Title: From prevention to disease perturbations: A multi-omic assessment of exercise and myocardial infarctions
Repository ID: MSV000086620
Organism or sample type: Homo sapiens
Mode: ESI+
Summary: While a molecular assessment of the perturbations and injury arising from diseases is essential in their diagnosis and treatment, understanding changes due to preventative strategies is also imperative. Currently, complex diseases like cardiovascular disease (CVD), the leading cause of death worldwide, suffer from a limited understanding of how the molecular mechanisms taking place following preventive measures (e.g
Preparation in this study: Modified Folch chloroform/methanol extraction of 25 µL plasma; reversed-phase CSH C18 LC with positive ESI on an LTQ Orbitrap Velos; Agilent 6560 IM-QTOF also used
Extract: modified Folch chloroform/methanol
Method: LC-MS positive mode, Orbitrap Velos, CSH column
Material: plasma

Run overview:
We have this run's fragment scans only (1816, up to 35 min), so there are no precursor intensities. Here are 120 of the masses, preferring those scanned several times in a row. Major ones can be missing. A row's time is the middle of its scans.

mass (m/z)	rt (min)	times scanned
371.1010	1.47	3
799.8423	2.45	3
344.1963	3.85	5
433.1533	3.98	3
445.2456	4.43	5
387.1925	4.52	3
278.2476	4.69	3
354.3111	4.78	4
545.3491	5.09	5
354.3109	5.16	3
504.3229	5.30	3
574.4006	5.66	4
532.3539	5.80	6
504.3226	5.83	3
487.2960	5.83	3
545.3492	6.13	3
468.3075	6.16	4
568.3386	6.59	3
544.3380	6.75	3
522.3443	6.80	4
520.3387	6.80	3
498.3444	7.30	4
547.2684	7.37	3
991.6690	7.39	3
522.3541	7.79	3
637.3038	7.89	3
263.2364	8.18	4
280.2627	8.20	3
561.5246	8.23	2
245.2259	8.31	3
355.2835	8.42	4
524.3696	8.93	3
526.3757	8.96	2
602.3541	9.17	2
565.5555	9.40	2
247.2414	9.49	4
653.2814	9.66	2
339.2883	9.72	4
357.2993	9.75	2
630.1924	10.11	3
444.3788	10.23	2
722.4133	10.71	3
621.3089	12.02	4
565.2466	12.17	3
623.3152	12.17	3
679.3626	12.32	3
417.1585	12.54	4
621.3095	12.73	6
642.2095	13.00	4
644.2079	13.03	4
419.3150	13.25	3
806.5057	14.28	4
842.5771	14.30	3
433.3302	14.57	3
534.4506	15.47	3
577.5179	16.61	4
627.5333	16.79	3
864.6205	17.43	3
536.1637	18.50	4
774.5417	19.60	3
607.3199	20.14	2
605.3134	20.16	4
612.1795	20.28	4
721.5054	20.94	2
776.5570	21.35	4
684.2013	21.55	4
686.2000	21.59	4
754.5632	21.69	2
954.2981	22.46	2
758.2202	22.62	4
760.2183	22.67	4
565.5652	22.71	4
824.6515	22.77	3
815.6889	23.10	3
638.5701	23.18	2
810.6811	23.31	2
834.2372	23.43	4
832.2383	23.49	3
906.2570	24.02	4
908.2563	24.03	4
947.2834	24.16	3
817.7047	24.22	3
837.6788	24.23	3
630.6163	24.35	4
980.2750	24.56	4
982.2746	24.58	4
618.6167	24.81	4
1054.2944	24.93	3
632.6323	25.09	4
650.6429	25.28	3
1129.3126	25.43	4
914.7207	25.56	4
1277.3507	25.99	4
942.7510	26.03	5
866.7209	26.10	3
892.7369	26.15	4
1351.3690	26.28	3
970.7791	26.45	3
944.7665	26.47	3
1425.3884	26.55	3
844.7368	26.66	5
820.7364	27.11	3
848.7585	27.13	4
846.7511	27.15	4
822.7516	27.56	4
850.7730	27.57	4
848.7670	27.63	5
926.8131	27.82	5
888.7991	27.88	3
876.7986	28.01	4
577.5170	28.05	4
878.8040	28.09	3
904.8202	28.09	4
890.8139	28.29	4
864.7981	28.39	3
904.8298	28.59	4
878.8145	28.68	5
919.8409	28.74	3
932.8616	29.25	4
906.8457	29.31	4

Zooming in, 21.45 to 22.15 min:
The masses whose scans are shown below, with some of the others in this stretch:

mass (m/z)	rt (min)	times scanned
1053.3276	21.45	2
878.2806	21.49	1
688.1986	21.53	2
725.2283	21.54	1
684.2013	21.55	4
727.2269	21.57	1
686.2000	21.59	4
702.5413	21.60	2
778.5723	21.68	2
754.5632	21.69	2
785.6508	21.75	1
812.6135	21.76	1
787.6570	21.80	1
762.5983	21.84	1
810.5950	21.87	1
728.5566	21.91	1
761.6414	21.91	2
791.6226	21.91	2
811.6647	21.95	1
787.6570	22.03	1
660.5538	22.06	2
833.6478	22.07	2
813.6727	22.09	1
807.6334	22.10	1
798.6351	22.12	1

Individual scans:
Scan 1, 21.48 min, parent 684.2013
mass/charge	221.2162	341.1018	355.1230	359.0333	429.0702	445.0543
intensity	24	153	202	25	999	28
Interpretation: Likely siloxane background ion. A better scan would help confirm this.

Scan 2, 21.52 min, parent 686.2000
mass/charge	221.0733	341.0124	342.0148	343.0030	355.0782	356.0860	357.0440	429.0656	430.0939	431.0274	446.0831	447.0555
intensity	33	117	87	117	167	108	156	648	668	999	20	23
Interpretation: Likely siloxane background ion. A better scan would help confirm this.

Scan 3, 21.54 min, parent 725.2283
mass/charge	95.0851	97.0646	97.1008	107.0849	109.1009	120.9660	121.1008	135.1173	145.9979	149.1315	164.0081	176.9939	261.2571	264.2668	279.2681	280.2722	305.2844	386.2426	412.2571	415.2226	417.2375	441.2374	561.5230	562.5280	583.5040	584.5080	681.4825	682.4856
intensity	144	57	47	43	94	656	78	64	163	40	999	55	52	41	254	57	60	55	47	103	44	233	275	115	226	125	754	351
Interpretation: Small ions: 135.1173 C10H15+, 121.1008 C9H13+, 109.1009 C8H13+, 97.0646 C6H9O+, 95.0851 C7H11+. No formula scored well. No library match.

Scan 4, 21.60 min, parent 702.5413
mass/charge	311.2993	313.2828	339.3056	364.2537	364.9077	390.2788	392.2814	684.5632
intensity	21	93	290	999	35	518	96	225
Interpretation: Ion formula probably C39H77NO7P+. Class: Glycerophospholipids.
Peak formulas, by exact mass:
- 339.3056 C25H39+

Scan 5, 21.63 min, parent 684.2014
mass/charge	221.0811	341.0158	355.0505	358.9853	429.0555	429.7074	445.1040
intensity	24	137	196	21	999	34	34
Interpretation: Likely siloxane background ion. A better scan would help confirm this.

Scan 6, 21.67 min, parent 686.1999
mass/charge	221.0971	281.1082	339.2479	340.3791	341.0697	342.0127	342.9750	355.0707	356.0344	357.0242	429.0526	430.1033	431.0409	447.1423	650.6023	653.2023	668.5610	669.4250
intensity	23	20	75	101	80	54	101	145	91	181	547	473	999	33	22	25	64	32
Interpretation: Likely siloxane background ion. A better scan would help confirm this.

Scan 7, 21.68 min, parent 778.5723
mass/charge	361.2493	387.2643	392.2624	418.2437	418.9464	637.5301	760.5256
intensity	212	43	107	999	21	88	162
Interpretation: Tentatively the lipid PE 40:4 (C45H82NO8P, [M+H-H2O]+).
Peak formulas, by exact mass:
- 361.2493 C19H38O4P+
- 387.2643 C21H40O4P+
- 637.5301 C39H74O4P+

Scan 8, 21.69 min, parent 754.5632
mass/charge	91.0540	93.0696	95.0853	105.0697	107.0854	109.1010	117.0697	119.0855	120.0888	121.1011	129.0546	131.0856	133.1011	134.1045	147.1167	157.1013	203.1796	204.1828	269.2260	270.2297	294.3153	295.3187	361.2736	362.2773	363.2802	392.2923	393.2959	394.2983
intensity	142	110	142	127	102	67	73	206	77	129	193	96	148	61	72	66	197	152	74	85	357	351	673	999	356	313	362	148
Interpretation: Small ions: 157.1013 C12H13+, 147.1167 C11H15+, 133.1011 C10H13+, 131.0856 C10H11+, 129.0546 C6H9O3+, 121.1011 C9H13+, 119.0855 C9H11+, 117.0697 C9H9+, 109.1010 C8H13+, 107.0854 C8H11+, 105.0697 C8H9+, 95.0853 C7H11+, 93.0696 C7H9+, 91.0540 C7H7+. No formula scored well. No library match.

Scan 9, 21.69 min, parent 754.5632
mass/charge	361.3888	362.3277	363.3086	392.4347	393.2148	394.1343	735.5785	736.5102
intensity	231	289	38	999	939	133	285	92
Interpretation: Ion formula probably C43H79NO7P+. The selected precursor is its M+2 isotope peak.

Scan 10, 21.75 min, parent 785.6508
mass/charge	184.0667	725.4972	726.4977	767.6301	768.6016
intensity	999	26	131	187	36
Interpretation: Ion formula probably C45H90N2O6P+. A better scan would help confirm this. Some main peaks are unassigned, so the spectrum may be mixed.

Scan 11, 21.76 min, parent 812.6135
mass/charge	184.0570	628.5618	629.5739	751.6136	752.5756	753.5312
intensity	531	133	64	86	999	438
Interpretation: Ion formula C46H87NO8P+; adduct and structure open. A better scan would help confirm this.

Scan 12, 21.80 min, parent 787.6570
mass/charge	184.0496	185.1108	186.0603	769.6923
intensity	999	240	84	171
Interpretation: Tentatively the lipid SM 40:2;O2 (C45H89N2O6P, [M+H]+). The selected precursor is its M+2 isotope peak.

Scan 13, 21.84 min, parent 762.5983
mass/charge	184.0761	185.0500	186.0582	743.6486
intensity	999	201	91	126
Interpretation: Probably PC 34:0, C42H84NO8P, as [M+H]+.
Peak formulas, by exact mass:
- 184.0761 C12H10NO+

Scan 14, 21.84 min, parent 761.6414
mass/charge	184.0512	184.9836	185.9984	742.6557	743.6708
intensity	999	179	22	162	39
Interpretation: Ion formula probably C43H88N2O6P+. The selected precursor is its M+2 isotope peak.

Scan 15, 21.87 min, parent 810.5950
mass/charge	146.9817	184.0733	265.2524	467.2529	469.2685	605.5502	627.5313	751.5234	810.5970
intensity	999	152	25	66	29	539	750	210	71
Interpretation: Ion formula C44H86NNaO8P+; adduct and structure open. A better scan would help confirm this.
Peak formulas, by exact mass:
- 146.9817 C2H5NaO4P+
- 467.2529 C23H41NaO6P+
- 751.5234 C41H77NaO8P+ (C3H9N lost)
- 810.5970 C44H86NNaO8P+ precursor

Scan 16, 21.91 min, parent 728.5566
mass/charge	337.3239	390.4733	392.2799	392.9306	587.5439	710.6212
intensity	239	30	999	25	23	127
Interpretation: Ion formula C41H79NO7P+; adduct and structure open. Class: Glycerophospholipids. A better scan would help confirm this.
Peak formulas, by exact mass:
- 392.2799 C23H38NO4+

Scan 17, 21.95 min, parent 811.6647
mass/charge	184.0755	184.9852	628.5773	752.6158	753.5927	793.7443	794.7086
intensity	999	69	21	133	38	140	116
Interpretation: Probably SM 42:3;O2, C47H91N2O6P, as [M+H]+.
Peak formulas, by exact mass:
- 184.0755 C12H10NO+
- 752.6158 C44H85N2O5P+•

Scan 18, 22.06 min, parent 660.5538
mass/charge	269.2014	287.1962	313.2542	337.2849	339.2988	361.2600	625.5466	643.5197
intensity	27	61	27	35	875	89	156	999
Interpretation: Ion formula probably C41H74NO5+. A better scan would help confirm this.

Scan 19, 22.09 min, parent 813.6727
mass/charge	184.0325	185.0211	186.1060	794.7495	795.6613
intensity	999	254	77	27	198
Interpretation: Ion formula probably C47H92N2O6P+. The selected precursor is its M+2 isotope peak.

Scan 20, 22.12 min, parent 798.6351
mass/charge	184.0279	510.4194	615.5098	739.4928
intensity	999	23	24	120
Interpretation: Ion formula probably C46H89NO7P+. A better scan would help confirm this.
Peak formulas, by exact mass:
- 184.0279 C8H9O3P+•

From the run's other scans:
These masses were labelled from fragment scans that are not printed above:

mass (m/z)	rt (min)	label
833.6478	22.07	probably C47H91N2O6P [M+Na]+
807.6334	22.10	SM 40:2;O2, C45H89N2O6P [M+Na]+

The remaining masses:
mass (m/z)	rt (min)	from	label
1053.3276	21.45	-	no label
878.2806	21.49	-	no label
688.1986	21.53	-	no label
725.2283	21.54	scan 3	no label
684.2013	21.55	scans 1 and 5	probably a siloxane background ion
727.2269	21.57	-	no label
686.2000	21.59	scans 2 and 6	probably a siloxane background ion
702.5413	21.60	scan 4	tentatively C39H77NO7P+
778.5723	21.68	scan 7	tentatively PE 40:4, C45H82NO8P [M+H-H2O]+
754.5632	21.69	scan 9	perhaps an isotope peak of C43H79NO7P+
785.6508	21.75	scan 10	tentatively C45H90N2O6P+ (the spectrum may be mixed)
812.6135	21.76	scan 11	probably C46H87NO8P+
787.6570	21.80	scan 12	perhaps an isotope peak of C45H90N2O6P+
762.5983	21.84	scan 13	likely PC 34:0, C42H84NO8P [M+H]+
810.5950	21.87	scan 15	probably C44H86NNaO8P+
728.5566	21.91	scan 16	probably C41H79NO7P+
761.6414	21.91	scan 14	perhaps an isotope peak of C43H88N2O6P+
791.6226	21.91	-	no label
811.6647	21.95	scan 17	likely SM 42:3;O2, C47H91N2O6P [M+H]+
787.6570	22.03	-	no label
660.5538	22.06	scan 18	tentatively C41H74NO5+
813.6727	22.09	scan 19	perhaps an isotope peak of C47H92N2O6P+
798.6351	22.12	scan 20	tentatively C46H89NO7P+